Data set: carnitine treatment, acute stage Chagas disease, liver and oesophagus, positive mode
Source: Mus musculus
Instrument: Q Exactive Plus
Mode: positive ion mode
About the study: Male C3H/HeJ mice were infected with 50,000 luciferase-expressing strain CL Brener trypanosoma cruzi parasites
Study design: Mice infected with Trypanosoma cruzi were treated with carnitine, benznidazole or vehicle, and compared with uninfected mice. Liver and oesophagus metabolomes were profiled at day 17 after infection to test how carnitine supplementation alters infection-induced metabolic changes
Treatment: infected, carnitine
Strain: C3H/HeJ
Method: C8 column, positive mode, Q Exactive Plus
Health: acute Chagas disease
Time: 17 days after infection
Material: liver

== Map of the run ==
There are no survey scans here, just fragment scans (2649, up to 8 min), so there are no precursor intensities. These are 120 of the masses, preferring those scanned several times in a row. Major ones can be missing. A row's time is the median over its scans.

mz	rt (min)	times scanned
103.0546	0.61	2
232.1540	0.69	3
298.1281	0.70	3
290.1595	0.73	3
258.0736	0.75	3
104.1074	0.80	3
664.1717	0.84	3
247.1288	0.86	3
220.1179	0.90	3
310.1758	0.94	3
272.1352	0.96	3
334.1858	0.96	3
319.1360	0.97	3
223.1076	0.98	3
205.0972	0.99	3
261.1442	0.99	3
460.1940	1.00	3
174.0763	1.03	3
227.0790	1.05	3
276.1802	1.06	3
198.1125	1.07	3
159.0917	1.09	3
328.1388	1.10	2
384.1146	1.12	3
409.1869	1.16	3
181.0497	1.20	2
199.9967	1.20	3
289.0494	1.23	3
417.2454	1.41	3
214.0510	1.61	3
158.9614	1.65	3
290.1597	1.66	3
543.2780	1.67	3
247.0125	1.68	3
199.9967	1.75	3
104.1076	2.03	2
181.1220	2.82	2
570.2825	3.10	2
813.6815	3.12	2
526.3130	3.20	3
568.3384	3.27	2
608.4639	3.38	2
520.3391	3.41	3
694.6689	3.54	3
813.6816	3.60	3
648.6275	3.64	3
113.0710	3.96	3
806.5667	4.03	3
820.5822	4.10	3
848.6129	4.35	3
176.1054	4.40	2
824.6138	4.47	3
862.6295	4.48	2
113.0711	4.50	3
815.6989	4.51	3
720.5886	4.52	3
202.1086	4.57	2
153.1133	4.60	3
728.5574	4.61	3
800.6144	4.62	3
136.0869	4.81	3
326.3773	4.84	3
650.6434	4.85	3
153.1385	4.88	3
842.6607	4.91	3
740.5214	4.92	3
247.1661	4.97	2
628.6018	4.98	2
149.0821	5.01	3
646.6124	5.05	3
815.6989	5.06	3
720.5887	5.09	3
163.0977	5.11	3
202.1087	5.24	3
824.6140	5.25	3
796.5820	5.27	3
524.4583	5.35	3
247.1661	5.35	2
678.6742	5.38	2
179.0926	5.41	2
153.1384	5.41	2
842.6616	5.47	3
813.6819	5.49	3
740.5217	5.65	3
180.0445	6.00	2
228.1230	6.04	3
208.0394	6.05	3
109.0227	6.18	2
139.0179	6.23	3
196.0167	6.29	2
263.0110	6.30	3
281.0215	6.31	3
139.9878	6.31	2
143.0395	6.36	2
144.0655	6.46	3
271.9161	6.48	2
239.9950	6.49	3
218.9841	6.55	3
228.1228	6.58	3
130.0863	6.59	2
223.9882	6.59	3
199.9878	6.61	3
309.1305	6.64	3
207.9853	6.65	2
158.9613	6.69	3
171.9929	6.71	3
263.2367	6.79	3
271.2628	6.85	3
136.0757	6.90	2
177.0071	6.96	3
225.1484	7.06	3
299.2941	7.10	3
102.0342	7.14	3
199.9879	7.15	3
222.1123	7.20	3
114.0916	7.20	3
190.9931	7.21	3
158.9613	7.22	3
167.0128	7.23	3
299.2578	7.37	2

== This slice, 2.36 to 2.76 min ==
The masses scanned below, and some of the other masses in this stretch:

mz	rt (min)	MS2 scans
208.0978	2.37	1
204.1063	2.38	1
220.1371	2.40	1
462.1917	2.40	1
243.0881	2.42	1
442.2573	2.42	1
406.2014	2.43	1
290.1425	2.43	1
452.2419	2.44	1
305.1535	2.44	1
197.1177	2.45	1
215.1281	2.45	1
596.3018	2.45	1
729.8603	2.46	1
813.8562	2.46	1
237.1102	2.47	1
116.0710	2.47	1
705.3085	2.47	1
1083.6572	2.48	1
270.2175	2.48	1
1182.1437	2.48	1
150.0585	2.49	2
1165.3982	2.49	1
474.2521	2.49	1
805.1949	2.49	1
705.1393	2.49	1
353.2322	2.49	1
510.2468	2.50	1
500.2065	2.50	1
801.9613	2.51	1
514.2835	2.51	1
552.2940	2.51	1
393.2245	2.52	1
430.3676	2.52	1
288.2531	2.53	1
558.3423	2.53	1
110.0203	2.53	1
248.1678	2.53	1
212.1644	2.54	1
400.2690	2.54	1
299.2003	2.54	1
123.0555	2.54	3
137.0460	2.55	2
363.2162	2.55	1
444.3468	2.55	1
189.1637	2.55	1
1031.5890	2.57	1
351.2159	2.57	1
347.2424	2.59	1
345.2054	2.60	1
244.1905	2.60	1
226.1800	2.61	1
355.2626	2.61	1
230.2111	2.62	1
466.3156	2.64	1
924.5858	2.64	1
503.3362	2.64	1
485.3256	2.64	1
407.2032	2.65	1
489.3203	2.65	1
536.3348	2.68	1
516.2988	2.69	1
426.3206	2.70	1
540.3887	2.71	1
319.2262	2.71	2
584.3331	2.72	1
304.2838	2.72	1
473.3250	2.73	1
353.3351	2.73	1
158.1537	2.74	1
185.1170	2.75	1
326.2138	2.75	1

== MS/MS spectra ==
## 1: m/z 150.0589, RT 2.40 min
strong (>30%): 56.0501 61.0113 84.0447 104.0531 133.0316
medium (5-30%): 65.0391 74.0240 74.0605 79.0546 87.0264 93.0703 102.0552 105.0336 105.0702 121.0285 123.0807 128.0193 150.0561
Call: C5H11NO2S, [M+H]+: Methionine or an isomer (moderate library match). CSCCC(N)C(=O)O.
Annotated peaks:
- 56.0501 C3H6N+
- 61.0113 C2H5S+
- 74.0240 C2H4NO2+
- 74.0605 C3H8NO+
- 84.0447 C4H6NO+
- 87.0264 C4H7S+
- 102.0552 C4H8NO2+
- 104.0531 C4H10NS+
- 133.0316 C5H9O2S+

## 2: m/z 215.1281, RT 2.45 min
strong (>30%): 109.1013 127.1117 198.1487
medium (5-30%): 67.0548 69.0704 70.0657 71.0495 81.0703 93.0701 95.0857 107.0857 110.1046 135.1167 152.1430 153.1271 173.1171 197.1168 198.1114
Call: C11H19O4+; most likely C11H18O4 as [M+H]+. No structure assigned. (p = 0.72).
Annotated peaks:
- 67.0548 C5H7+
- 69.0704 C5H9+
- 71.0495 C4H7O+
- 81.0703 C6H9+
- 93.0701 C7H9+
- 95.0857 C7H11+
- 107.0857 C8H11+
- 109.1013 C8H13+
- 127.1117 C8H15O+
- 135.1167 C10H15+
- 153.1271 C10H17O+
- 173.1171 C9H17O3+
- 197.1168 C11H17O3+

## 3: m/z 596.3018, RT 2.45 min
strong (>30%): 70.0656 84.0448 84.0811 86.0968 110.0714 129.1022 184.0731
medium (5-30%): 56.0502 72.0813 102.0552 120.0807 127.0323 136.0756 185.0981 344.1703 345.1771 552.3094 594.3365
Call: Fragments with one fitting formula: 120.0807 C8H10N+, 102.0552 C4H8NO2+, 86.0968 C5H12N+, 84.0811 C5H10N+, 84.0448 C4H6NO+, 72.0813 C4H10N+, 70.0656 C4H8N+, 56.0502 C3H6N+. No confident formula. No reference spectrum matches.

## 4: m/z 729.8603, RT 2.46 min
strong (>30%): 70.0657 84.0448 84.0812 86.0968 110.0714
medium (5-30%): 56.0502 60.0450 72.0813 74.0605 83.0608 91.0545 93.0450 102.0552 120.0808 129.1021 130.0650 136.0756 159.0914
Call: Fragments with one fitting formula: 159.0914 C10H11N2+, 130.0650 C9H8N+, 120.0808 C8H10N+, 102.0552 C4H8NO2+, 93.0450 C5H5N2+, 91.0545 C7H7+, 86.0968 C5H12N+, 84.0812 C5H10N+, 84.0448 C4H6NO+, 83.0608 C4H7N2+, 74.0605 C3H8NO+, 72.0813 C4H10N+, 70.0657 C4H8N+, 60.0450 C2H6NO+, 56.0502 C3H6N+. No confident formula. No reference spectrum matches.

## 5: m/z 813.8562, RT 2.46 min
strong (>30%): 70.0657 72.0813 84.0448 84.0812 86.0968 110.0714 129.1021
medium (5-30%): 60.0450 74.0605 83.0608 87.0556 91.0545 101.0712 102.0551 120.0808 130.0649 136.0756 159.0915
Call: Fragments with one fitting formula: 159.0915 C10H11N2+, 130.0649 C9H8N+, 120.0808 C8H10N+, 102.0551 C4H8NO2+, 101.0712 C4H9N2O+, 91.0545 C7H7+, 87.0556 C3H7N2O+, 86.0968 C5H12N+, 84.0812 C5H10N+, 84.0448 C4H6NO+, 83.0608 C4H7N2+, 74.0605 C3H8NO+, 72.0813 C4H10N+, 70.0657 C4H8N+, 60.0450 C2H6NO+. No confident formula. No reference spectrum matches.

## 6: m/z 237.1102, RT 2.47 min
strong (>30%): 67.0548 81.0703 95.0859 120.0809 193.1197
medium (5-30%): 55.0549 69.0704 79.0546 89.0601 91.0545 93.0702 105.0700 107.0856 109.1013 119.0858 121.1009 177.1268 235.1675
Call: Appears at about the same time as scan 2, and together they fit one molecule, C11H18O4, as [M+H]+ there and [M+Na]+ here. Going by this scan only: Fragments with one fitting formula: 121.1009 C9H13+, 120.0809 C8H10N+, 109.1013 C8H13+, 107.0856 C8H11+, 95.0859 C7H11+, 93.0702 C7H9+, 89.0601 C4H9O2+, 81.0703 C6H9+, 79.0546 C6H7+, 69.0704 C5H9+, 67.0548 C5H7+, 55.0549 C4H7+. No confident formula. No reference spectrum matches.

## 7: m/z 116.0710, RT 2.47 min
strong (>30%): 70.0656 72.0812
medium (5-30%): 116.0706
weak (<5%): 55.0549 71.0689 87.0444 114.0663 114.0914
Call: Tentatively Proline, O=C(O)C1CCCN1 (C5H9NO2, [M+H]+). (p = 0.68). Likely class: Carboxylic acids and derivatives.
Chance of each structure for C5H9NO2 [M+H]+:
- Proline, O=C(O)C1CCCN1 68%
- 2-imino-3-methylbutanoic acid, CC(C)C(=N)C(=O)O 4%
- 2-(prop-1-enylamino)acetic acid, CC=CNCC(=O)O 3%
- something else 25%
Annotated peaks:
- 55.0549 C4H7+
- 70.0656 C4H8N+
- 72.0812 C4H10N+
- 116.0706 precursor

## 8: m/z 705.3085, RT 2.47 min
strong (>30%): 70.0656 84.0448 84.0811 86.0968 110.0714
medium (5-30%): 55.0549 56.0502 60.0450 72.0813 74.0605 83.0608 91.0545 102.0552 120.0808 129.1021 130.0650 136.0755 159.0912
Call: Fragments with one fitting formula: 159.0912 C10H11N2+, 130.0650 C9H8N+, 120.0808 C8H10N+, 102.0552 C4H8NO2+, 91.0545 C7H7+, 86.0968 C5H12N+, 84.0811 C5H10N+, 84.0448 C4H6NO+, 83.0608 C4H7N2+, 74.0605 C3H8NO+, 72.0813 C4H10N+, 70.0656 C4H8N+, 60.0450 C2H6NO+, 56.0502 C3H6N+, 55.0549 C4H7+. No confident formula. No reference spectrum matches.

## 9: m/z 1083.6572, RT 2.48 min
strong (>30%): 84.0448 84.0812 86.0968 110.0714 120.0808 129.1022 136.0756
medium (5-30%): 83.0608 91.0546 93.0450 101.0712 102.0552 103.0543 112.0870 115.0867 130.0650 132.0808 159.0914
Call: Fragments with one fitting formula: 159.0914 C10H11N2+, 132.0808 C9H10N+, 130.0650 C9H8N+, 120.0808 C8H10N+, 115.0867 C5H11N2O+, 112.0870 C5H10N3+, 103.0543 C8H7+, 102.0552 C4H8NO2+, 101.0712 C4H9N2O+, 93.0450 C5H5N2+, 91.0546 C7H7+, 86.0968 C5H12N+, 84.0812 C5H10N+, 84.0448 C4H6NO+, 83.0608 C4H7N2+. No confident formula. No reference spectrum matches.

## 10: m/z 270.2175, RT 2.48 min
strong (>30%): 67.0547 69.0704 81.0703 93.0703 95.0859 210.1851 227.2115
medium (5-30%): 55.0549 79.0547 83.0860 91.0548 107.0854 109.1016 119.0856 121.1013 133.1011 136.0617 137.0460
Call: C14H28N3O2+; most likely C14H27N3O2 as [M+H]+. No structure assigned. This scan alone may not settle the call. (p = 0.82).
Annotated peaks:
- 55.0549 C4H7+
- 67.0547 C5H7+
- 69.0704 C5H9+
- 79.0547 C6H7+
- 81.0703 C6H9+
- 83.0860 C6H11+
- 91.0548 C7H7+
- 93.0703 C7H9+
- 95.0859 C7H11+
- 107.0854 C8H11+
- 109.1016 C8H13+
- 119.0856 C9H11+
- 121.1013 C9H13+
- 133.1011 C10H13+
- 210.1851 C13H24NO+
- 227.2115 C13H27N2O+

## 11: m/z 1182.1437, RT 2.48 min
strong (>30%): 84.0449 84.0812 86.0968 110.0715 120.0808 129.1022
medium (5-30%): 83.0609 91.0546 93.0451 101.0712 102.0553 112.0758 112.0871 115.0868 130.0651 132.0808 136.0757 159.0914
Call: Fragments with one fitting formula: 159.0914 C10H11N2+, 132.0808 C9H10N+, 130.0651 C9H8N+, 120.0808 C8H10N+, 115.0868 C5H11N2O+, 102.0553 C4H8NO2+, 101.0712 C4H9N2O+, 93.0451 C5H5N2+, 91.0546 C7H7+, 86.0968 C5H12N+, 84.0812 C5H10N+, 84.0449 C4H6NO+, 83.0609 C4H7N2+. No confident formula. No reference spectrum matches.

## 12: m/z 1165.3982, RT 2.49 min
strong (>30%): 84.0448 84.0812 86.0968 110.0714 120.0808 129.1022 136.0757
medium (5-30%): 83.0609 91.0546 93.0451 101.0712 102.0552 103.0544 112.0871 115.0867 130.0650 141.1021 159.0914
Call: Fragments with one fitting formula: 159.0914 C10H11N2+, 130.0650 C9H8N+, 120.0808 C8H10N+, 115.0867 C5H11N2O+, 103.0544 C8H7+, 102.0552 C4H8NO2+, 101.0712 C4H9N2O+, 93.0451 C5H5N2+, 91.0546 C7H7+, 86.0968 C5H12N+, 84.0812 C5H10N+, 84.0448 C4H6NO+, 83.0609 C4H7N2+. No confident formula. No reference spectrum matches.

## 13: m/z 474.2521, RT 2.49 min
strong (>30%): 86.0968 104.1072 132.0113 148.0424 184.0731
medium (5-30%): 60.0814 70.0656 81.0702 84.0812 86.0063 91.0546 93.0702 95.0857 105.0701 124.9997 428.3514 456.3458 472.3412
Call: Fragments with one fitting formula: 105.0701 C8H9+, 104.1072 C5H14NO+, 95.0857 C7H11+, 93.0702 C7H9+, 91.0546 C7H7+, 86.0968 C5H12N+, 84.0812 C5H10N+, 81.0702 C6H9+, 70.0656 C4H8N+, 60.0814 C3H10N+. Ranked ion formulas (unconfirmed): C23H40NO7S+ 0.30. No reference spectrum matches.

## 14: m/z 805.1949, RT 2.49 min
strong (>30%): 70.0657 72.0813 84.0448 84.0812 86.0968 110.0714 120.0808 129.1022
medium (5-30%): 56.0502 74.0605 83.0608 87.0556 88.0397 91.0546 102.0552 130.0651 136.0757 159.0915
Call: Fragments with one fitting formula: 159.0915 C10H11N2+, 130.0651 C9H8N+, 120.0808 C8H10N+, 102.0552 C4H8NO2+, 91.0546 C7H7+, 88.0397 C3H6NO2+, 87.0556 C3H7N2O+, 86.0968 C5H12N+, 84.0812 C5H10N+, 84.0448 C4H6NO+, 83.0608 C4H7N2+, 74.0605 C3H8NO+, 72.0813 C4H10N+, 70.0657 C4H8N+, 56.0502 C3H6N+. No confident formula. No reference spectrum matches.

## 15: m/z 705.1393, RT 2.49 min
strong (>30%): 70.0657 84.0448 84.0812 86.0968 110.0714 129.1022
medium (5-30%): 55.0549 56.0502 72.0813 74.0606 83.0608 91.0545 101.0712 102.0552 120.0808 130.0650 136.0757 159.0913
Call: Fragments with one fitting formula: 159.0913 C10H11N2+, 130.0650 C9H8N+, 120.0808 C8H10N+, 102.0552 C4H8NO2+, 101.0712 C4H9N2O+, 91.0545 C7H7+, 86.0968 C5H12N+, 84.0812 C5H10N+, 84.0448 C4H6NO+, 83.0608 C4H7N2+, 74.0606 C3H8NO+, 72.0813 C4H10N+, 70.0657 C4H8N+, 56.0502 C3H6N+, 55.0549 C4H7+. No confident formula. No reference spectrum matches.

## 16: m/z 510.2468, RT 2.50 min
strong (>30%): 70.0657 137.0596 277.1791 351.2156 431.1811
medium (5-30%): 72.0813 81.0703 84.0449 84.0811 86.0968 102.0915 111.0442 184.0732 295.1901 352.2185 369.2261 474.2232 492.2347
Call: Ranked ion formulas (unconfirmed): C22H41NO10P+ 0.73. The first would be C22H40NO10P as [M+H]+. Under C22H41NO10P+: peaks explained: 492.2347 C22H39NO9P+, 474.2232 C22H37NO8P+, 431.1811 C20H32O8P+, 369.2261 C20H33O6+, 351.2156 C20H31O5+, 295.1901 C17H27O4+, 277.1791 C17H25O3+, 184.0732 C5H15NO4P+, 137.0596 C8H9O2+, 111.0442 C6H7O2+, 102.0915 C5H12NO+, 86.0968 C5H12N+, 84.0811 C5H10N+, 84.0449 C4H6NO+, 81.0703 C6H9+, 72.0813 C4H10N+, 70.0657 C4H8N+. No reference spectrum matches.

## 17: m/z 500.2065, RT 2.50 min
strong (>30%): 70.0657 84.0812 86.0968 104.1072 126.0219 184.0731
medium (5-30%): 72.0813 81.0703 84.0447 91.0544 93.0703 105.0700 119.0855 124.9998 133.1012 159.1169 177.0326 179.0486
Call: Fragments with one fitting formula: 159.1169 C12H15+, 133.1012 C10H13+, 119.0855 C9H11+, 105.0700 C8H9+, 104.1072 C5H14NO+, 93.0703 C7H9+, 91.0544 C7H7+, 86.0968 C5H12N+, 84.0812 C5H10N+, 84.0447 C4H6NO+, 81.0703 C6H9+, 72.0813 C4H10N+, 70.0657 C4H8N+. No confident formula. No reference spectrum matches.

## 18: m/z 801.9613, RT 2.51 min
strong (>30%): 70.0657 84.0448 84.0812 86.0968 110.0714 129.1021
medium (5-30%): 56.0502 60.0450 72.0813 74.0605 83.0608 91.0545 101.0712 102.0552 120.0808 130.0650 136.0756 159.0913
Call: Fragments with one fitting formula: 159.0913 C10H11N2+, 130.0650 C9H8N+, 120.0808 C8H10N+, 102.0552 C4H8NO2+, 101.0712 C4H9N2O+, 91.0545 C7H7+, 86.0968 C5H12N+, 84.0812 C5H10N+, 84.0448 C4H6NO+, 83.0608 C4H7N2+, 74.0605 C3H8NO+, 72.0813 C4H10N+, 70.0657 C4H8N+, 60.0450 C2H6NO+, 56.0502 C3H6N+. No confident formula. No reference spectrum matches.

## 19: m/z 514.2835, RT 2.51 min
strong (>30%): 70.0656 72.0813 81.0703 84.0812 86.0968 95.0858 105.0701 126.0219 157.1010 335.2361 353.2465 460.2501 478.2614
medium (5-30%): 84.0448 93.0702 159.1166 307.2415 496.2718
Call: Ion formula C26H44NO7S+; adduct and structure open. (p = 0.91). Likely class: Steroids and steroid derivatives.
Chance of each structure for C26H43NO7S [M+H]+:
- 7-oxo-taurodeoxycholate, CC(CCC(=O)NCCS(=O)(=O)O)C1CCC2C3C(=O)CC4CC(O)CCC4(C)C3CC(O)C12C 10%
- CC(CCC(=O)NCCS(=O)(=O)O)C1CCC2C3C(=O)C(O)C4CC(O)CCC4(C)C3CCC12C (in silico) 4%
- something else 86%
Annotated peaks:
- 70.0656 C4H8N+
- 72.0813 C4H10N+
- 81.0703 C6H9+
- 84.0448 C4H6NO+
- 84.0812 C5H10N+
- 86.0968 C5H12N+
- 93.0702 C7H9+
- 95.0858 C7H11+
- 105.0701 C8H9+
- 126.0219 C2H8NO3S+
- 157.1010 C12H13+
- 159.1166 C12H15+
- 307.2415 C23H31+
- 335.2361 C24H31O+
- 353.2465 C24H33O2+
- 478.2614 C26H40NO5S+
- 496.2718 C26H42NO6S+

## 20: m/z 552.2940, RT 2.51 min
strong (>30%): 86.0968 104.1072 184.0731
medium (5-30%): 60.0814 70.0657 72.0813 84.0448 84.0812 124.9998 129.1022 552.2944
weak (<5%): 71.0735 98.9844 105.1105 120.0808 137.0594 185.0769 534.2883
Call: Fragments with one fitting formula: 104.1072 C5H14NO+, 86.0968 C5H12N+, 84.0812 C5H10N+, 84.0448 C4H6NO+, 72.0813 C4H10N+, 70.0657 C4H8N+, 60.0814 C3H10N+. No confident formula. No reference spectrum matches.

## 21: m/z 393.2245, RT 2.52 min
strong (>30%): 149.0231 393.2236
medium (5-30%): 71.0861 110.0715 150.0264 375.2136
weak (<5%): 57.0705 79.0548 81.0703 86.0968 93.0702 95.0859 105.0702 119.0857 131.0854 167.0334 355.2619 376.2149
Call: Best ion formula, uncertain: C20H34NaO6+. (p = 0.50).
Annotated peaks:
- 57.0705 C4H9+
- 71.0861 C5H11+
- 79.0548 C6H7+
- 81.0703 C6H9+
- 93.0702 C7H9+
- 95.0859 C7H11+
- 105.0702 C8H9+
- 119.0857 C9H11+
- 131.0854 C10H11+
- 149.0231 C8H5O3+
- 167.0334 C8H7O4+
- 375.2136 C20H32NaO5+
- 393.2236 precursor

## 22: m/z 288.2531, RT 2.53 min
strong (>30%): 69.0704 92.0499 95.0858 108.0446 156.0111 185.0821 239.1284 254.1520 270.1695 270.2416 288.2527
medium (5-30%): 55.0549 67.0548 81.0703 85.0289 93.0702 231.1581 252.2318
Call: Best ion formula, uncertain: C16H34NO3+. This ion alone may not settle the call. (p = 0.72).
Annotated peaks:
- 55.0549 C4H7+
- 67.0548 C5H7+
- 69.0704 C5H9+
- 81.0703 C6H9+
- 85.0289 C4H5O2+
- 93.0702 C7H9+
- 95.0858 C7H11+
- 252.2318 C16H30NO+
- 270.2416 C16H32NO2+
- 288.2527 precursor

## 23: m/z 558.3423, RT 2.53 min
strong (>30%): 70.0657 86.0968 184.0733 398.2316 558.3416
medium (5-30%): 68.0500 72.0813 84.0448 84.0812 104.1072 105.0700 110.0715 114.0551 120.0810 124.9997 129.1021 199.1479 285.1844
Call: Fragments with one fitting formula: 120.0810 C8H10N+, 114.0551 C5H8NO2+, 105.0700 C8H9+, 104.1072 C5H14NO+, 86.0968 C5H12N+, 84.0812 C5H10N+, 84.0448 C4H6NO+, 72.0813 C4H10N+, 70.0657 C4H8N+, 68.0500 C4H6N+. No confident formula. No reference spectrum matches.

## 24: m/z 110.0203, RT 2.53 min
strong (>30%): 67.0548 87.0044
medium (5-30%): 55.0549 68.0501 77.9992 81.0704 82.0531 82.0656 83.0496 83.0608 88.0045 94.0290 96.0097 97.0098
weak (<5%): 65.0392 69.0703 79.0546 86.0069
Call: Reads as inorganic or metal-containing ion. This scan alone may not settle the call. (p = 0.89)

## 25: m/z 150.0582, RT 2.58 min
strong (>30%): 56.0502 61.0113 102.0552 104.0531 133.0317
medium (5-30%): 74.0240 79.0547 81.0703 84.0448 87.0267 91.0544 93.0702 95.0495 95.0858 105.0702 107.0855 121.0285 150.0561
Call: C5H11NO2S, [M+H]+: Methionine or an isomer (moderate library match). CSCCC(N)C(=O)O. (Organic acids and derivatives / Carboxylic acids and derivatives).
Annotated peaks:
- 56.0502 C3H6N+
- 61.0113 C2H5S+
- 74.0240 C2H4NO2+
- 84.0448 C4H6NO+
- 87.0267 C4H7S+
- 102.0552 C4H8NO2+
- 104.0531 C4H10NS+
- 133.0317 C5H9O2S+

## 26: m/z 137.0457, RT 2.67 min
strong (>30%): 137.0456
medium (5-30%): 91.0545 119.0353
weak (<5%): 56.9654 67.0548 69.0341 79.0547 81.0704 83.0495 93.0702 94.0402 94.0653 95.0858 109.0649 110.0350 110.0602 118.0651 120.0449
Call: C5H5N4O+; most likely C5H4N4O as [M+H]+. No structure assigned.

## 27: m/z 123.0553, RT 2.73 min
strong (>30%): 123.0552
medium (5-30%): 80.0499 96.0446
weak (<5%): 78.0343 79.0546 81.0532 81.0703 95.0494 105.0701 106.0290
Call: [M+H]+ of C6H6N2O; a weak lead is Nicotinamide, NC(=O)c1cccnc1 or something close to it. (p = 0.65). Likely class: Pyridines and derivatives.
Chance of each structure for C6H6N2O [M+H]+:
- Nicotinamide, NC(=O)c1cccnc1 43%
- something else 57%
Annotated peaks:
- 78.0343 C5H4N+
- 80.0499 C5H6N+
- 96.0446 C5H6NO+
- 106.0290 C6H4NO+
- 123.0552 precursor

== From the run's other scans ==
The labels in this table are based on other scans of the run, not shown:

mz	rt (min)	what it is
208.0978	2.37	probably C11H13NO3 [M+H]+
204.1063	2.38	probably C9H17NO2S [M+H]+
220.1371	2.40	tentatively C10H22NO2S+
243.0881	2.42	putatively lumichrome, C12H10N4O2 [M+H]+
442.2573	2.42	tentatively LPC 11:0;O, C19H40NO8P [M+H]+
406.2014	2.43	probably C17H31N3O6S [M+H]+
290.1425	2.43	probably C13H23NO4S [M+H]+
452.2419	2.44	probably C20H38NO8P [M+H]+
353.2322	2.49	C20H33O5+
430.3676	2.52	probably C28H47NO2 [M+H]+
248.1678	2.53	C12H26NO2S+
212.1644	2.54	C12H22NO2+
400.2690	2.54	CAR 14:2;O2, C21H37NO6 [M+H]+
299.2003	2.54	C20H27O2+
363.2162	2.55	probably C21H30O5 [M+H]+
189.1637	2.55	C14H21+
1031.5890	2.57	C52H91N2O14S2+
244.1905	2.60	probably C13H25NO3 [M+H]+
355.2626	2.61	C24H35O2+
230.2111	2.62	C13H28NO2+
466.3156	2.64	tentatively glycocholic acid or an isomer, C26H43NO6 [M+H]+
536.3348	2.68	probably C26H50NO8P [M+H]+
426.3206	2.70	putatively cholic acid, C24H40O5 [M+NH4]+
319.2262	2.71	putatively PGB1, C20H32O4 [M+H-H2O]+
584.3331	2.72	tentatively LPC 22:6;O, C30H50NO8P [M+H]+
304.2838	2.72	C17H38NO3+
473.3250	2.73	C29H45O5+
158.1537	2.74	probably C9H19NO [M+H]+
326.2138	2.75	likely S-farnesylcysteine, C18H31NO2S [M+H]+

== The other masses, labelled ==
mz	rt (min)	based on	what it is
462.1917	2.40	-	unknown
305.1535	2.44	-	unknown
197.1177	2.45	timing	probably [M+H-H2O]+ of the molecule that gives 215.1281 (C11H18O4)
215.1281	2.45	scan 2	probably C11H18O4 [M+H]+
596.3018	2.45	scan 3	unknown
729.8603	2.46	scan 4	unknown
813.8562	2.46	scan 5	unknown
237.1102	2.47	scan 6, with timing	probably [M+Na]+ of the molecule that gives 215.1281 (C11H18O4)
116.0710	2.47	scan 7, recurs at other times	tentatively Proline, C5H9NO2 [M+H]+ (perhaps background, or a peak's tail)
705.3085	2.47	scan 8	unknown
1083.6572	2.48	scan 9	unknown
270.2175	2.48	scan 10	probably C14H27N3O2 [M+H]+
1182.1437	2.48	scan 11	unknown
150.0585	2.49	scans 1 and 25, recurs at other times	tentatively Methionine or an isomer, C5H11NO2S [M+H]+ (perhaps background, or a peak's tail)
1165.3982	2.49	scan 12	unknown
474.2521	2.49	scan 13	unknown
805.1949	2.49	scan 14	unknown
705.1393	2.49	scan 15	unknown
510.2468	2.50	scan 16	unknown
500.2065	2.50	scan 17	unknown
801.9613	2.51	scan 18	unknown
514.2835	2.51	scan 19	C26H44NO7S+
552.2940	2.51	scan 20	unknown
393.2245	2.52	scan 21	tentatively C20H34NaO6+
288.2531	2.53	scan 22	tentatively C16H34NO3+
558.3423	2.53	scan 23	unknown
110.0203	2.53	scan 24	probably an inorganic or metal-containing ion
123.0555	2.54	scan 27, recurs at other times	tentatively Nicotinamide or an isomer, C6H6N2O [M+H]+ (perhaps background, or a peak's tail)
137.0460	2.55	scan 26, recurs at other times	probably C5H4N4O [M+H]+ (perhaps background, or a peak's tail)
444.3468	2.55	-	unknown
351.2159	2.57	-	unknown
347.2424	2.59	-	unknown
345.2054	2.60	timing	probably [M+H-H2O]+ of the molecule that gives 363.2162 (C21H30O5)
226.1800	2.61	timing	probably [M+H-H2O]+ of the molecule that gives 244.1905 (C13H25NO3)
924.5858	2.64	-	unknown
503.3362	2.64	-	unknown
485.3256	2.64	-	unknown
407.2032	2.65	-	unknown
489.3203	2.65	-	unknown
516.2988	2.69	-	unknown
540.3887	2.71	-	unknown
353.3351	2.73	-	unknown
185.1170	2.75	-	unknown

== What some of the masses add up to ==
- At 2.45 min, 3 masses probably come from one molecule, C11H18O4: 215.1281 [M+H]+, 237.1102 [M+Na]+ and 197.1177 [M+H-H2O]+.
- At 2.55 min, 2 masses probably come from one molecule, C21H30O5: 363.2162 [M+H]+ and 345.2054 [M+H-H2O]+.
- At 2.60 min, 2 masses probably come from one molecule, C13H25NO3: 244.1905 [M+H]+ and 226.1800 [M+H-H2O]+.